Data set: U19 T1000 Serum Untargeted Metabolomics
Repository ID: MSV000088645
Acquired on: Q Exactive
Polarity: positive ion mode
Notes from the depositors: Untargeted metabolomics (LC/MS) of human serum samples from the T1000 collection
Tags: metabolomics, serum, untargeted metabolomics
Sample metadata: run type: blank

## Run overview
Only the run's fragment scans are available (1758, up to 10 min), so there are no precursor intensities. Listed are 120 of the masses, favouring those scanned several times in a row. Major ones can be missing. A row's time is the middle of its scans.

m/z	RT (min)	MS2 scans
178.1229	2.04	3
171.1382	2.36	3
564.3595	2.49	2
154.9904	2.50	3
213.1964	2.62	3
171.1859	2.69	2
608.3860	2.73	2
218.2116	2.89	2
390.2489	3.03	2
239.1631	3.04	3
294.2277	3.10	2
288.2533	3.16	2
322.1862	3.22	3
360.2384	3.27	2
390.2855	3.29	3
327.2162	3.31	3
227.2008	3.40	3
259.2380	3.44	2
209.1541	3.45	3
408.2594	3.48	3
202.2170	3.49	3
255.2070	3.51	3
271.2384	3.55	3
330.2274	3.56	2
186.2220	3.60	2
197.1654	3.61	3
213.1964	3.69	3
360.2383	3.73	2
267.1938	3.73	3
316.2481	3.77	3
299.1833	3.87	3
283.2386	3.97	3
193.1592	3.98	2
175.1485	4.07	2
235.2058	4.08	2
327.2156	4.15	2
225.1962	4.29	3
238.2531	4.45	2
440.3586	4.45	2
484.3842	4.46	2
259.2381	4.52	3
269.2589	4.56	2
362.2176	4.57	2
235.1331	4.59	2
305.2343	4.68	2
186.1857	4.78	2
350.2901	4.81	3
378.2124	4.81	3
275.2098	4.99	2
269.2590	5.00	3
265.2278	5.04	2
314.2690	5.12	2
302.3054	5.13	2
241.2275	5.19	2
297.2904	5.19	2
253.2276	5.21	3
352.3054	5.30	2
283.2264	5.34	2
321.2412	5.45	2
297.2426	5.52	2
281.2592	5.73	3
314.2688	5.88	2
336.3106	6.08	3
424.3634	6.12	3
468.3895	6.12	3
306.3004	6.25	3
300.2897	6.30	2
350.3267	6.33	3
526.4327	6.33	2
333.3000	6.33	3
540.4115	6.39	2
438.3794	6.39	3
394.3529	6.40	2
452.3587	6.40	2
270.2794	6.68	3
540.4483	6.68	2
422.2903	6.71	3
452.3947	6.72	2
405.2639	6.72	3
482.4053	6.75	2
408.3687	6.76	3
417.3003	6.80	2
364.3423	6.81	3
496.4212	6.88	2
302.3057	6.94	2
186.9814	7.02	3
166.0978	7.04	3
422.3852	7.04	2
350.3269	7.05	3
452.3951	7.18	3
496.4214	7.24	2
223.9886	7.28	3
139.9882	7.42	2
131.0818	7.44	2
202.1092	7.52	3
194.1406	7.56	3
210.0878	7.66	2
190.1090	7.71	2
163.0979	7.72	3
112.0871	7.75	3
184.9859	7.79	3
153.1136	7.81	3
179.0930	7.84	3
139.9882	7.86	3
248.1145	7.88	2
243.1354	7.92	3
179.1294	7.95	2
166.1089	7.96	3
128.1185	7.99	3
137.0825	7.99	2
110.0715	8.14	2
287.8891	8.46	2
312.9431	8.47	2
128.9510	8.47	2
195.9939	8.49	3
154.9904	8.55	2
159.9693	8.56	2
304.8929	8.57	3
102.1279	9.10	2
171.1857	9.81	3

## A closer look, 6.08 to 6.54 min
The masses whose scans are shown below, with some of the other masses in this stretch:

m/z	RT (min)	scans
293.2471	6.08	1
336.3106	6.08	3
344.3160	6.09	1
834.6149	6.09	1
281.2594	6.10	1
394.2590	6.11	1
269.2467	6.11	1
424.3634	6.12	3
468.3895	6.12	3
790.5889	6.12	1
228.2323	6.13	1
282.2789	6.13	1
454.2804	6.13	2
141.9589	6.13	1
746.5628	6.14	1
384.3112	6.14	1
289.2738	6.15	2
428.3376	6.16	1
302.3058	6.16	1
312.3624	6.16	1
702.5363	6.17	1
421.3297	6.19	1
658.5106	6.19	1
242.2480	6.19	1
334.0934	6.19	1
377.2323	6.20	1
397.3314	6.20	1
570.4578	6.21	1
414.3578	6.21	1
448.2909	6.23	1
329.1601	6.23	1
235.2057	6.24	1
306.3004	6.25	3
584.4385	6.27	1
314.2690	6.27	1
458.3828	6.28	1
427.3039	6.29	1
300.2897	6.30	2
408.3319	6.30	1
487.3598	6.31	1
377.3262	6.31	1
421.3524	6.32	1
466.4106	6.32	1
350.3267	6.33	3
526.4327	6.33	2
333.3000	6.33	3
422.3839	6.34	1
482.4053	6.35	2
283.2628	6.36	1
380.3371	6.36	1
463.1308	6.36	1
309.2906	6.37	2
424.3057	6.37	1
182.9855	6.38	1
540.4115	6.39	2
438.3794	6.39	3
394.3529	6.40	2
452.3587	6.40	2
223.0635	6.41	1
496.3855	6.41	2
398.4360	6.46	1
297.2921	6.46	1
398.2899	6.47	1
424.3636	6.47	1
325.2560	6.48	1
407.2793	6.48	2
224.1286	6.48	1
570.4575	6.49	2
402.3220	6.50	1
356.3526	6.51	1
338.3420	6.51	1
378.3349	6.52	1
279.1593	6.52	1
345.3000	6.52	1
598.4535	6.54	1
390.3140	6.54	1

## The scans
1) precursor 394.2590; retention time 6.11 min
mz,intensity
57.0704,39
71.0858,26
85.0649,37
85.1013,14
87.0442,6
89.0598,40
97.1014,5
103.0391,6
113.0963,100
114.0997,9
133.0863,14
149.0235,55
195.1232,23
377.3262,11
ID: Ion C22H36NO5+, likely [M+NH4]+ of C22H32O5; structure open. (p = 0.82).
Peak assignments: m/z 57.0704 C4H9+ | m/z 71.0858 C5H11+ | m/z 85.0649 C5H9O+ | m/z 85.1013 C6H13+ | m/z 87.0442 C4H7O2+ | m/z 97.1014 C7H13+ | m/z 103.0391 C4H7O3+ | m/z 113.0963 C7H13O+ | m/z 149.0235 C8H5O3+ | m/z 195.1232 C8H19O5+

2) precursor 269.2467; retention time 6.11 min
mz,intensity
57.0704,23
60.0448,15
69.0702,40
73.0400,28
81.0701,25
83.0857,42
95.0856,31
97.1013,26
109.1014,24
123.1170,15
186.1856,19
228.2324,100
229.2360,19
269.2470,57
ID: The ion is C17H33O2+. (p = 1.00).
Peak assignments: m/z 57.0704 C4H9+ | m/z 69.0702 C5H9+ | m/z 81.0701 C6H9+ | m/z 83.0857 C6H11+ | m/z 95.0856 C7H11+ | m/z 97.1013 C7H13+ | m/z 109.1014 C8H13+ | m/z 269.2470 precursor

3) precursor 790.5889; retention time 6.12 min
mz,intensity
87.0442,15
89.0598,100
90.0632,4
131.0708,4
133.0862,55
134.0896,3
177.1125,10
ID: Best ion formula, uncertain: C39H84NO14+. (p = 0.58).
Chance of each structure for C39H80O14 [M+NH4]+: CCCCCCCCCCCCCOCCOCCOCCOCCOCCOCCOCCOCCOCCOCCOCCOCCOCCO (0.47) | not listed (0.53)
Peak assignments: m/z 87.0442 C4H7O2+ | m/z 89.0598 C4H9O2+ | m/z 133.0862 C6H13O3+ | m/z 177.1125 C8H17O4+

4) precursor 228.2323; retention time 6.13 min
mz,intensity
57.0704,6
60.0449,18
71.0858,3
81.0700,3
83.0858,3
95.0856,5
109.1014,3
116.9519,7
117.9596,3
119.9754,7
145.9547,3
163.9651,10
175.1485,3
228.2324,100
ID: Best ion formula, uncertain: C14H30NO+. The call may need more than this one scan.

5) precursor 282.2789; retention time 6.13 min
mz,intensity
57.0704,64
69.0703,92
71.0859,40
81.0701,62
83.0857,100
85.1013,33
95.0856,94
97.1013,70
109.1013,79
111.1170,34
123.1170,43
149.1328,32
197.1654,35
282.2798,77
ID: The ion is C18H36NO+. (p = 1.00).
Peak assignments: m/z 57.0704 C4H9+ | m/z 69.0703 C5H9+ | m/z 71.0859 C5H11+ | m/z 81.0701 C6H9+ | m/z 83.0857 C6H11+ | m/z 85.1013 C6H13+ | m/z 95.0856 C7H11+ | m/z 97.1013 C7H13+ | m/z 109.1013 C8H13+ | m/z 111.1170 C8H15+ | m/z 149.1328 C11H17+ | m/z 282.2798 precursor

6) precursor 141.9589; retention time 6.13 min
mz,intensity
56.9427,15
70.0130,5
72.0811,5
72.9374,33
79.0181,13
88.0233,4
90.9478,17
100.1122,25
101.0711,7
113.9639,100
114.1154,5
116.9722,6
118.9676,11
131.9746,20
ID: Likely inorganic or metal-containing ion. This scan alone may not settle the call. (p = 0.78)

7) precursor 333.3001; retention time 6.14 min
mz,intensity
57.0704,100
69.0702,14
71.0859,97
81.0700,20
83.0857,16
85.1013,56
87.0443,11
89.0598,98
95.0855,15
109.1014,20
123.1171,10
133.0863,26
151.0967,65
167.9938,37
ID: Tentatively 2-[2-(2-tridecoxyethoxy)ethoxy]ethanol, CCCCCCCCCCCCCOCCOCCOCCO or a related isomer (C19H40O4, [M+H]+). (p = 0.51).
Chance of each structure for C19H40O4 [M+H]+: 2-[2-(2-tridecoxyethoxy)ethoxy]ethanol, CCCCCCCCCCCCCOCCOCCOCCO (0.37) | not listed (0.63)
Peak assignments: m/z 57.0704 C4H9+ | m/z 69.0702 C5H9+ | m/z 71.0859 C5H11+ | m/z 81.0700 C6H9+ | m/z 83.0857 C6H11+ | m/z 85.1013 C6H13+ | m/z 87.0443 C4H7O2+ | m/z 95.0855 C7H11+ | m/z 109.1014 C8H13+ | m/z 151.0967 C6H15O4+

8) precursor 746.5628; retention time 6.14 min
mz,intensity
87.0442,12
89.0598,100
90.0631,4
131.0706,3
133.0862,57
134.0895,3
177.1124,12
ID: Ion C37H80NO13+, likely [M+NH4]+ of C37H76O13; structure open. (p = 0.89). Class: Organooxygen compounds.
Chance of each structure for C37H76O13 [M+NH4]+: CCCCCCCCCCCCCOCCOCCOCCOCCOCCOCCOCCOCCOCCOCCOCCOCCO (0.46) | CC(C)CCCCCCCCCCOCCOCCOCCOCCOCCOCCOCCOCCOCCOCCOCCOCCO (0.04) | not listed (0.50)
Peak assignments: m/z 87.0442 C4H7O2+ | m/z 89.0598 C4H9O2+ | m/z 133.0862 C6H13O3+ | m/z 177.1124 C8H17O4+

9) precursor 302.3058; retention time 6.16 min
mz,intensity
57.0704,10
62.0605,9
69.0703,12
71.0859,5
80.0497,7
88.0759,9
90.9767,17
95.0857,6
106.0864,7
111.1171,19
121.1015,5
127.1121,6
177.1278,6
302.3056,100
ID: Best ion formula, uncertain: C18H40NO2+. (p = 0.87).
Chance of each structure for C18H36O2 [M+NH4]+: stearic acid, CCCCCCCCCCCCCCCCCC(=O)O (0.10) | not listed (0.90)
Peak assignments: m/z 57.0704 C4H9+ | m/z 62.0605 C2H8NO+ | m/z 69.0703 C5H9+ | m/z 71.0859 C5H11+ | m/z 88.0759 C4H10NO+ | m/z 95.0857 C7H11+ | m/z 106.0864 C4H12NO2+ | m/z 111.1171 C8H15+ | m/z 127.1121 C8H15O+ | m/z 302.3056 precursor

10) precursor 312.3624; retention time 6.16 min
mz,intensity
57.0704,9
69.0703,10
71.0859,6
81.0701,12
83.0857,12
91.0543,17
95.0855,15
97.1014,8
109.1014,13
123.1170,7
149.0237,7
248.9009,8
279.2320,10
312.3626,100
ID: By mass alone: 109.1014 C8H13+, 97.1014 C7H13+, 95.0855 C7H11+, 91.0543 C7H7+, 83.0857 C6H11+, 81.0701 C6H9+, 71.0859 C5H11+, 69.0703 C5H9+, 57.0704 C4H9+. Possible markers: 91.0543 (benzyl or tropylium). Tentative formulas, best first: C21H46N+, score 0.48.

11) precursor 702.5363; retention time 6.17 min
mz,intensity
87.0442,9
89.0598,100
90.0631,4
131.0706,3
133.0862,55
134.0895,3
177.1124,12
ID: Best ion formula, uncertain: C35H76NO12+. (p = 0.58).
Chance of each structure for C35H72O12 [M+NH4]+: CCCCCCCCCCCCCOCCOCCOCCOCCOCCOCCOCCOCCOCCOCCOCCO (0.41) | not listed (0.59)
Peak assignments: m/z 87.0442 C4H7O2+ | m/z 89.0598 C4H9O2+ | m/z 133.0862 C6H13O3+ | m/z 177.1124 C8H17O4+

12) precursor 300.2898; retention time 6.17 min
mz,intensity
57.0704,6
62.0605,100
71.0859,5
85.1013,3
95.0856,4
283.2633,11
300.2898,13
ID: [M+H]+, C18H37NO2, CCCCCCCCCCCCCCCC(=O)NCCO, Palmitoylethanolamide [level 2] The spectrum does not place double bonds or branches.
Peak assignments: m/z 57.0704 C4H9+ | m/z 62.0605 C2H8NO+ | m/z 71.0859 C5H11+ | m/z 85.1013 C6H13+ | m/z 95.0856 C7H11+ | m/z 283.2633 C18H35O2+ (loss of NH3) | m/z 300.2898 precursor

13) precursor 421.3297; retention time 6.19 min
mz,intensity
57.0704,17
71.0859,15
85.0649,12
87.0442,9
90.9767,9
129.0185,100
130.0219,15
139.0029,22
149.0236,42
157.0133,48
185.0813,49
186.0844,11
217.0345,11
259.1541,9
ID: By mass alone: 87.0442 C4H7O2+, 71.0859 C5H11+, 57.0704 C4H9+.

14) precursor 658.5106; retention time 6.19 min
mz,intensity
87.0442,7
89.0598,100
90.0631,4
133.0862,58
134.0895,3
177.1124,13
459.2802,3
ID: Ion C33H72NO11+, likely [M+NH4]+ of C33H68O11; structure open. (p = 0.78).
Chance of each structure for C33H68O11 [M+NH4]+: C13-Alcohol-10-ethoxylate, CCCCCCCCCCCCCOCCOCCOCCOCCOCCOCCOCCOCCOCCOCCO (0.23) | CCCCCCCCCCCC(C)OCCOCCOCCOCCOCCOCCOCCOCCOCCOCCO (0.20) | CC(C)CCCCCCCCCCOCCOCCOCCOCCOCCOCCOCCOCCOCCOCCO (0.05) | not listed (0.52)
Peak assignments: m/z 87.0442 C4H7O2+ | m/z 89.0598 C4H9O2+ | m/z 133.0862 C6H13O3+ | m/z 177.1124 C8H17O4+

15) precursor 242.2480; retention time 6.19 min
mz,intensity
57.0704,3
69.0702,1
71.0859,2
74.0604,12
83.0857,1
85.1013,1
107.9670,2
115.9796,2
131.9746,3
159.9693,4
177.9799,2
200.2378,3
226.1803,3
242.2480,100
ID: Ion C15H32NO+, likely [M+H]+ of C15H31NO; structure open. (p = 0.80).
Chance of each structure for C15H31NO [M+H]+: N-tridecylacetamide, CCCCCCCCCCCCCNC(C)=O (0.14) | not listed (0.86)
Peak assignments: m/z 57.0704 C4H9+ | m/z 69.0702 C5H9+ | m/z 71.0859 C5H11+ | m/z 74.0604 C3H8NO+ | m/z 83.0857 C6H11+ | m/z 85.1013 C6H13+ | m/z 200.2378 C13H30N+ (loss of C2H2O) | m/z 242.2480 precursor

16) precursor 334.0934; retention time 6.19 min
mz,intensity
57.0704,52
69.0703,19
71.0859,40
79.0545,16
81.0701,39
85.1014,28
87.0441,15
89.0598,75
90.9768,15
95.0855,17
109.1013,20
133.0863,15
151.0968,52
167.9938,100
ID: By mass alone: 109.1013 C8H13+, 95.0855 C7H11+, 89.0598 C4H9O2+, 87.0441 C4H7O2+, 85.1014 C6H13+, 81.0701 C6H9+, 79.0545 C6H7+, 71.0859 C5H11+, 69.0703 C5H9+, 57.0704 C4H9+. Possible markers: 89.0598 (polyethylene glycol unit). Tentative formulas, best first: C16H16NO7+, score 0.47.

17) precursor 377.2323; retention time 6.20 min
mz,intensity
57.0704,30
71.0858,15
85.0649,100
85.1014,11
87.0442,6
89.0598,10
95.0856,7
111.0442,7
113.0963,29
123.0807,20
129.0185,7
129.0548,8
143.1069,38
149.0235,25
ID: Ion C22H33O5+, likely [M+H]+ of C22H32O5; structure open. (p = 0.86).
Peak assignments: m/z 57.0704 C4H9+ | m/z 71.0858 C5H11+ | m/z 85.0649 C5H9O+ | m/z 85.1014 C6H13+ | m/z 87.0442 C4H7O2+ | m/z 95.0856 C7H11+ | m/z 111.0442 C6H7O2+ | m/z 113.0963 C7H13O+ | m/z 123.0807 C8H11O+ | m/z 129.0185 C5H5O4+ | m/z 129.0548 C6H9O3+ | m/z 143.1069 C8H15O2+ | m/z 149.0235 C8H5O3+

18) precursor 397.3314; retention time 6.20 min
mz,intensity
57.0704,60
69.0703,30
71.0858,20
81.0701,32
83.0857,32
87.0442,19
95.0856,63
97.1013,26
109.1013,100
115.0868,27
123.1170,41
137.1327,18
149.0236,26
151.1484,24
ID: Ion C24H45O4+, likely [M+H]+ of C24H44O4; structure open. (p = 0.79).
Peak assignments: m/z 57.0704 C4H9+ | m/z 69.0703 C5H9+ | m/z 71.0858 C5H11+ | m/z 81.0701 C6H9+ | m/z 83.0857 C6H11+ | m/z 87.0442 C4H7O2+ | m/z 95.0856 C7H11+ | m/z 97.1013 C7H13+ | m/z 109.1013 C8H13+ | m/z 137.1327 C10H17+ | m/z 151.1484 C11H19+

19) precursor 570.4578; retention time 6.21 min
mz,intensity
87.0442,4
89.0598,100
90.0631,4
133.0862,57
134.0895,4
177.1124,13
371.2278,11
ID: Ion C29H64NO9+, likely [M+NH4]+ of C29H60O9; structure open. (p = 0.96). Class: Organooxygen compounds.
Chance of each structure for C29H60O9 [M+NH4]+: CCCCCCCCCCCC(C)OCCOCCOCCOCCOCCOCCOCCOCCO (0.26) | CCCCCCCCCCCCCOCCOCCOCCOCCOCCOCCOCCOCCO (0.14) | CCCCCCCCCCC(CC)OCCOCCOCCOCCOCCOCCOCCOCCO (in silico) (0.04) | CCCCCCC(CCCCCC)OCCOCCOCCOCCOCCOCCOCCOCCO (in silico) (0.03) | not listed (0.53)
Peak assignments: m/z 87.0442 C4H7O2+ | m/z 89.0598 C4H9O2+ | m/z 133.0862 C6H13O3+ | m/z 177.1124 C8H17O4+ | m/z 371.2278 C16H35O9+

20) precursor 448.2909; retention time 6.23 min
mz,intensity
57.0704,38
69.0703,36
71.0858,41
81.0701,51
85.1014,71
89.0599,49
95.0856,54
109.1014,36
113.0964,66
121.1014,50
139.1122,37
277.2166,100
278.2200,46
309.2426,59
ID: The ion is C22H42NO8+. (p = 0.98).
Peak assignments: m/z 57.0704 C4H9+ | m/z 69.0703 C5H9+ | m/z 71.0858 C5H11+ | m/z 81.0701 C6H9+ | m/z 85.1014 C6H13+ | m/z 89.0599 C4H9O2+ | m/z 95.0856 C7H11+ | m/z 109.1014 C8H13+ | m/z 113.0964 C7H13O+ | m/z 139.1122 C9H15O+ | m/z 309.2426 C19H33O3+

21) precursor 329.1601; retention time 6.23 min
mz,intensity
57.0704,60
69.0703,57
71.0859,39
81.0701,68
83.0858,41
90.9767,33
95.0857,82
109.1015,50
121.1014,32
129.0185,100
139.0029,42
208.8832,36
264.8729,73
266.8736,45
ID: Best ion formula, uncertain: C16H25O7+. (p = 0.60).
Peak assignments: m/z 57.0704 C4H9+ | m/z 69.0703 C5H9+ | m/z 71.0859 C5H11+ | m/z 81.0701 C6H9+ | m/z 83.0858 C6H11+ | m/z 95.0857 C7H11+ | m/z 109.1015 C8H13+ | m/z 129.0185 C5H5O4+

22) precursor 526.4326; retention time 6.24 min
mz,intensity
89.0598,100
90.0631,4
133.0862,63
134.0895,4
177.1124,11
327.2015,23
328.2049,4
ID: Ion C27H60NO8+, likely [M+NH4]+ of C27H56O8; structure open. (p = 0.99). Class: Organooxygen compounds.
Chance of each structure for C27H56O8 [M+NH4]+: CCCCCCCCCCCCCOCCOCCOCCOCCOCCOCCOCCO (0.19) | CCCCCCCCCCCC(C)OCCOCCOCCOCCOCCOCCOCCO (in silico) (0.10) | not listed (0.71)
Peak assignments: m/z 327.2015 C14H31O8+

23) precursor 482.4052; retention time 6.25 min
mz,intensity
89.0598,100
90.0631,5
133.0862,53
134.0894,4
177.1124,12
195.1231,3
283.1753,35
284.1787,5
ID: Ion C25H56NO7+, likely [M+NH4]+ of C25H52O7; structure open. (p = 0.88). Class: Organooxygen compounds.
Chance of each structure for C25H52O7 [M+NH4]+: CCCCCCCCCCCCCOCCOCCOCCOCCOCCOCCO (0.27) | CCCCCCCCCCCC(C)OCCOCCOCCOCCOCCOCCO (in silico) (0.08) | not listed (0.65)
Peak assignments: m/z 283.1753 C12H27O7+

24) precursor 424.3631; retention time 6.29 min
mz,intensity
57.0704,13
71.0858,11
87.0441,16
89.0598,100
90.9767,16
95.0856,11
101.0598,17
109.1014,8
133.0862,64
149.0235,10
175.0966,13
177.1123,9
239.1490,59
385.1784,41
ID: [M+NH4]+ of C22H46O6; probably Laureth-5, CCCCCCCCCCCCOCCOCCOCCOCCOCCO or a near isomer. (p = 0.74). Class: Organooxygen compounds.
Chance of each structure for C22H46O6 [M+NH4]+: Laureth-5, CCCCCCCCCCCCOCCOCCOCCOCCOCCO (0.46) | CCCCCCCCCCC(C)OCCOCCOCCOCCOCCO (0.17) | CCCCCCCCCC(CC)OCCOCCOCCOCCOCCO (0.09) | CCCCCCCC(CCCC)OCCOCCOCCOCCOCCO (0.04) | not listed (0.24)
Peak assignments: m/z 57.0704 C4H9+ | m/z 71.0858 C5H11+ | m/z 87.0441 C4H7O2+ | m/z 95.0856 C7H11+ | m/z 101.0598 C5H9O2+ | m/z 109.1014 C8H13+ | m/z 175.0966 C8H15O4+ | m/z 239.1490 C10H23O6+

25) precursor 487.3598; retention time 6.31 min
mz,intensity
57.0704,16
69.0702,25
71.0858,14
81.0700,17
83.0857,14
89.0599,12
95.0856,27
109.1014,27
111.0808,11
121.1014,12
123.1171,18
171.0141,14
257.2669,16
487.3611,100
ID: Elutes with scan 23, and the two masses fit one molecule, C25H52O7, as [M+NH4]+ there and [M+Na]+ here. Without that clue: By mass alone: 109.1014 C8H13+, 95.0856 C7H11+, 89.0599 C4H9O2+, 83.0857 C6H11+, 81.0700 C6H9+, 71.0858 C5H11+, 69.0702 C5H9+, 57.0704 C4H9+. Possible markers: 89.0599 (polyethylene glycol unit).

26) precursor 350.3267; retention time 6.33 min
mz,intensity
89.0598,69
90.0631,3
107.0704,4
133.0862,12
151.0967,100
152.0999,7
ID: Appears at about the same time as scan 7, and together they fit one molecule, C19H40O4, as [M+H]+ there and [M+NH4]+ here. Tentatively 2-[2-(2-tridecoxyethoxy)ethoxy]ethanol, CCCCCCCCCCCCCOCCOCCOCCO or a related isomer (C19H40O4, [M+NH4]+). (p = 0.50). Class: Organooxygen compounds.
Peak assignments: m/z 151.0967 C6H15O4+

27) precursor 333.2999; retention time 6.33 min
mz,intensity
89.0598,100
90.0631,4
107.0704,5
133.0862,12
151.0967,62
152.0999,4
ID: [M+H]+ of C19H40O4; probably 2-[2-(2-tridecoxyethoxy)ethoxy]ethanol, CCCCCCCCCCCCCOCCOCCOCCO or a near isomer. (p = 0.70). Class: Organooxygen compounds.
Peak assignments: m/z 107.0704 C4H11O3+ | m/z 151.0967 C6H15O4+

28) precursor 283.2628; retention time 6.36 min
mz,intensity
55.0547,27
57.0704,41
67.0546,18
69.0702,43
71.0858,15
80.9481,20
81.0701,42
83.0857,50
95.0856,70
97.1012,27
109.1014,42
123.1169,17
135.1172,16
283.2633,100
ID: Elutes with scan 12, and the two masses fit one molecule, C18H37NO2, as [M+H]+ there and [M+H-NH3]+ here. The ion is then C18H35O2+.
Peak assignments: m/z 55.0547 C4H7+ | m/z 57.0704 C4H9+ | m/z 67.0546 C5H7+ | m/z 69.0702 C5H9+ | m/z 71.0858 C5H11+ | m/z 81.0701 C6H9+ | m/z 83.0857 C6H11+ | m/z 95.0856 C7H11+ | m/z 97.1012 C7H13+ | m/z 109.1014 C8H13+ | m/z 135.1172 C10H15+ | m/z 283.2633 precursor

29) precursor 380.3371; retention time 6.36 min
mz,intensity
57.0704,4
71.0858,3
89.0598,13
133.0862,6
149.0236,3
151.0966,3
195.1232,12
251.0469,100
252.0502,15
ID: The ion is C20H46NO5+. Some main peaks are unassigned, so the spectrum may be mixed.

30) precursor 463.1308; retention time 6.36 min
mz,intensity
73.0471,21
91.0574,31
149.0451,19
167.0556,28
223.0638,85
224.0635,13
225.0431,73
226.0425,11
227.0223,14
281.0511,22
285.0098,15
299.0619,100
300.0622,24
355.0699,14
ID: [M+H-2H2O]+ of C23H25F3N2O5S; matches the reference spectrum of CC1CN(c2ccc(OC(F)(F)F)cc2)CC(C)N1S(=O)(=O)c1cccc2c1CC(C(=O)O)C2.
Peak assignments: m/z 91.0574 C4H11S+ | m/z 299.0619 C16H9F2N2O2+

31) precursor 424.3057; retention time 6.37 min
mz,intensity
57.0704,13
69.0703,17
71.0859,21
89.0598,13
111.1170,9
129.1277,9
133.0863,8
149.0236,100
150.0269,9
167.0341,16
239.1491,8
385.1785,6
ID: Ion C24H42NO5+, likely [M+NH4]+ of C24H38O5; structure open. (p = 0.98). Class: Benzene and substituted derivatives.
Peak assignments: m/z 57.0704 C4H9+ | m/z 69.0703 C5H9+ | m/z 71.0859 C5H11+ | m/z 111.1170 C8H15+ | m/z 129.1277 C8H17O+ | m/z 149.0236 C8H5O3+ | m/z 167.0341 C8H7O4+

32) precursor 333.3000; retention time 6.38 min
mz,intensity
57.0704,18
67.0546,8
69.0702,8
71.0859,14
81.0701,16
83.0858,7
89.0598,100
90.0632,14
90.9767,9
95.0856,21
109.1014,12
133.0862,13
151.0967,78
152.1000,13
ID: Tentatively 2-[2-(2-tridecoxyethoxy)ethoxy]ethanol, CCCCCCCCCCCCCOCCOCCOCCO or a related isomer (C19H40O4, [M+H]+). (p = 0.70). Class: Organooxygen compounds.
Peak assignments: m/z 57.0704 C4H9+ | m/z 67.0546 C5H7+ | m/z 69.0702 C5H9+ | m/z 71.0859 C5H11+ | m/z 81.0701 C6H9+ | m/z 83.0858 C6H11+ | m/z 95.0856 C7H11+ | m/z 109.1014 C8H13+ | m/z 151.0967 C6H15O4+

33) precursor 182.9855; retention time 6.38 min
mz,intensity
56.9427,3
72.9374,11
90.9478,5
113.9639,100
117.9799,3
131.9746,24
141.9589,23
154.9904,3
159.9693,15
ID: Likely inorganic or metal-containing ion. (p = 0.80)

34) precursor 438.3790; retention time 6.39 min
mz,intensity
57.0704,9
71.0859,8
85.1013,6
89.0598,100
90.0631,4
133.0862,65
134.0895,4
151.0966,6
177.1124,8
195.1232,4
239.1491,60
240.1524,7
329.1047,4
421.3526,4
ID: Ion C23H52NO6+, likely [M+NH4]+ of C23H48O6; structure open. (p = 0.90). Class: Organooxygen compounds.
Chance of each structure for C23H48O6 [M+NH4]+: 2-[2-[2-[2-(2-tridecoxyethoxy)ethoxy]ethoxy]ethoxy]ethanol, CCCCCCCCCCCCCOCCOCCOCCOCCOCCO (0.13) | CCCCCCCCCCCC(C)OCCOCCOCCOCCOCCO (in silico) (0.08) | CCCCCCCC(CCCCC)OCCOCCOCCOCCOCCO (0.03) | not listed (0.76)
Peak assignments: m/z 57.0704 C4H9+ | m/z 71.0859 C5H11+ | m/z 85.1013 C6H13+ | m/z 151.0966 C6H15O4+ | m/z 239.1491 C10H23O6+

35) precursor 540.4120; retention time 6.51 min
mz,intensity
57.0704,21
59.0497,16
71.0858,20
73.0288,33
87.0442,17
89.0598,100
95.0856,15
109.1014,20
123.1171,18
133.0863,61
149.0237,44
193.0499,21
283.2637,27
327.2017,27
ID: Best ion formula, uncertain: C27H58NO9+. (p = 0.58).
Chance of each structure for C27H54O9 [M+NH4]+: CCCCCCCCCCCCCOCCOCCOCCOCCOCCOCCOCC(=O)O (0.38) | not listed (0.62)
Peak assignments: m/z 57.0704 C4H9+ | m/z 59.0497 C3H7O+ | m/z 71.0858 C5H11+ | m/z 73.0288 C3H5O2+ | m/z 87.0442 C4H7O2+ | m/z 89.0598 C4H9O2+ | m/z 95.0856 C7H11+ | m/z 109.1014 C8H13+ | m/z 133.0863 C6H13O3+ | m/z 149.0237 C8H5O3+ | m/z 193.0499 C10H9O4+ | m/z 283.2637 C18H35O2+ | m/z 327.2017 C14H31O8+

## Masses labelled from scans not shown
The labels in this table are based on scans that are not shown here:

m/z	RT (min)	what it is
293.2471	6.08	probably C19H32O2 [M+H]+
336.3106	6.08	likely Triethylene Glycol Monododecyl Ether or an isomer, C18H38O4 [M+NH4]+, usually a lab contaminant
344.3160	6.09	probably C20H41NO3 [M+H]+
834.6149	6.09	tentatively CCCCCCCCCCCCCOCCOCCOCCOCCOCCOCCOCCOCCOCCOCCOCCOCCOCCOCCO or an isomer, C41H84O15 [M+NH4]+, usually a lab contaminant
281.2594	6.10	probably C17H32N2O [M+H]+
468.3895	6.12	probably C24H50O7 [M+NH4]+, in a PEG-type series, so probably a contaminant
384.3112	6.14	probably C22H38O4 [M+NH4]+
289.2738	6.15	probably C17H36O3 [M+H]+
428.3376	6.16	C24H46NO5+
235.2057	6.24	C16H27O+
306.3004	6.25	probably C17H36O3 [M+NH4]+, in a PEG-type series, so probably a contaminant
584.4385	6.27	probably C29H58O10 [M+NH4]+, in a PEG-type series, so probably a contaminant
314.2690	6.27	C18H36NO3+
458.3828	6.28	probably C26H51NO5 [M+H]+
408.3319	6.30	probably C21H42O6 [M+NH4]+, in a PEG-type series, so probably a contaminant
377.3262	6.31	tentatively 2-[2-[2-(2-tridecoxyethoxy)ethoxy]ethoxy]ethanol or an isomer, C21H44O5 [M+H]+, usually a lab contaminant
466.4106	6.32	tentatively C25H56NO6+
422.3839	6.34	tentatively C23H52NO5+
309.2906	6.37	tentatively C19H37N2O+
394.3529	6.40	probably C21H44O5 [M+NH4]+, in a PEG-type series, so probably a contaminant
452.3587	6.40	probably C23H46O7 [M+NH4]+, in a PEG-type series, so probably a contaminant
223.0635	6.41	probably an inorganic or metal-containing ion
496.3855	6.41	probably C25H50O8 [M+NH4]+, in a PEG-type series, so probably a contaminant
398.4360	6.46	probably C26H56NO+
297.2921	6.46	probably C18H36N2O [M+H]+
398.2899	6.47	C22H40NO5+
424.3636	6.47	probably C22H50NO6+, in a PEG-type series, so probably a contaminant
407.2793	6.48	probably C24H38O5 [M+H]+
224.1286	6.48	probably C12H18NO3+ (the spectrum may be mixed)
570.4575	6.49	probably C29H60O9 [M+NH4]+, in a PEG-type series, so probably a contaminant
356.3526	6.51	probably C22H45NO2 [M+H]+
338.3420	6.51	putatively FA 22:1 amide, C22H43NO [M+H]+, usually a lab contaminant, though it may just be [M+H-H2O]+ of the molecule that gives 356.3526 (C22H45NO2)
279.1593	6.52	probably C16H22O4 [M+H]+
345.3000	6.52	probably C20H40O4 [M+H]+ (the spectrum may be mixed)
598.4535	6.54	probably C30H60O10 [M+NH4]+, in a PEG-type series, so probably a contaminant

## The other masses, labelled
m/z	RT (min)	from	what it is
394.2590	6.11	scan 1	probably C22H32O5 [M+NH4]+
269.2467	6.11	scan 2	C17H33O2+
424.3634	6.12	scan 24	likely Laureth-5 or an isomer, C22H46O6 [M+NH4]+, usually a lab contaminant
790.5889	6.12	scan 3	tentatively C39H84NO14+
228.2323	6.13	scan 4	tentatively C14H30NO+
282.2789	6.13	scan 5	C18H36NO+
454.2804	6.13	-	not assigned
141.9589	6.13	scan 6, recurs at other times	probably an inorganic or metal-containing ion (perhaps background, or a peak's tail)
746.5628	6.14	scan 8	probably C37H76O13 [M+NH4]+
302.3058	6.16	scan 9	tentatively C18H40NO2+
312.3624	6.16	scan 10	not assigned
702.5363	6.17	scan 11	tentatively C35H76NO12+
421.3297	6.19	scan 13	not assigned
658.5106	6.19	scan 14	probably C33H68O11 [M+NH4]+
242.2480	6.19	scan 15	probably C15H31NO [M+H]+
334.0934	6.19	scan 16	not assigned
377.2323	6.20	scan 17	probably C22H32O5 [M+H]+
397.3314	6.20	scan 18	probably C24H44O4 [M+H]+
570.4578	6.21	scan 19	probably C29H60O9 [M+NH4]+, in a PEG-type series, so probably a contaminant
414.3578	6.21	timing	probably [M+NH4]+ of the molecule that gives 397.3314 (C24H44O4)
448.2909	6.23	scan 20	C22H42NO8+
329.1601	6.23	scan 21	tentatively C16H25O7+
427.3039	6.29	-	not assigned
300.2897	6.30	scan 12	putatively Palmitoylethanolamide or an isomer, C18H37NO2 [M+H]+
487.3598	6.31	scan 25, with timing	probably [M+Na]+ of the molecule that gives 482.4053 (C25H52O7), in a PEG-type series, so probably a contaminant
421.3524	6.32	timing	probably [M+H]+ of the molecule that gives 438.3794 (C23H48O6), in a PEG-type series, so probably a contaminant
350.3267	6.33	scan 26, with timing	probably [M+NH4]+ of the molecule that gives 333.3000 (likely 2-[2-(2-tridecoxyethoxy)ethoxy]ethanol or an isomer), usually a lab contaminant
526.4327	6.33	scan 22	probably C27H56O8 [M+NH4]+, in a PEG-type series, so probably a contaminant
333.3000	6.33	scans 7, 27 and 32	likely 2-[2-(2-tridecoxyethoxy)ethoxy]ethanol or an isomer, C19H40O4 [M+H]+, usually a lab contaminant
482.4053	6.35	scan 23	probably C25H52O7 [M+NH4]+, in a PEG-type series, so probably a contaminant
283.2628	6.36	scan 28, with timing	probably [M+H-NH3]+ of the molecule that gives 300.2897 (putatively Palmitoylethanolamide or an isomer)
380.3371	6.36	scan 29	probably C20H46NO5+ (the spectrum may be mixed), in a PEG-type series, so probably a contaminant
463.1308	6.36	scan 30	putatively CC1CN(c2ccc(OC(F)(F)F)cc2)CC(C)N1S(=O)(=O)c1cccc2c1CC(C(=O)O)C2, C23H25F3N2O5S [M+H-2H2O]+
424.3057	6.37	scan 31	probably C24H38O5 [M+NH4]+
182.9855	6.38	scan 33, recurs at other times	probably an inorganic or metal-containing ion (perhaps background, or a peak's tail)
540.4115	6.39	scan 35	tentatively C27H58NO9+, in a PEG-type series, so probably a contaminant
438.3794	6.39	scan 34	probably C23H48O6 [M+NH4]+, in a PEG-type series, so probably a contaminant
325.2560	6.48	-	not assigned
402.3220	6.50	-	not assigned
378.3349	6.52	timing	probably [M+Na]+ of the molecule that gives 356.3526 (C22H45NO2)
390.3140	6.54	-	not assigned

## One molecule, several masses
- At 6.20 min, 2 masses probably come from one molecule, C24H44O4: 397.3314 [M+H]+ and 414.3578 [M+NH4]+.
- At 6.30 min, 2 masses probably come from one molecule, putatively Palmitoylethanolamide or an isomer (C18H37NO2): 300.2897 [M+H]+ and 283.2628 [M+H-NH3]+.
- At 6.33 min, 2 masses probably come from one molecule, likely 2-[2-(2-tridecoxyethoxy)ethoxy]ethanol or an isomer (C19H40O4), usually a lab contaminant: 333.3000 [M+H]+ and 350.3267 [M+NH4]+.
- At 6.35 min, 2 masses probably come from one molecule, C25H52O7, in a PEG-type series, so probably a contaminant: 482.4053 [M+NH4]+ and 487.3598 [M+Na]+.
- At 6.39 min, 2 masses probably come from one molecule, C23H48O6, in a PEG-type series, so probably a contaminant: 438.3794 [M+NH4]+ and 421.3524 [M+H]+.
- At 6.51 min, 2 masses probably come from one molecule, C22H45NO2: 356.3526 [M+H]+ and 378.3349 [M+Na]+.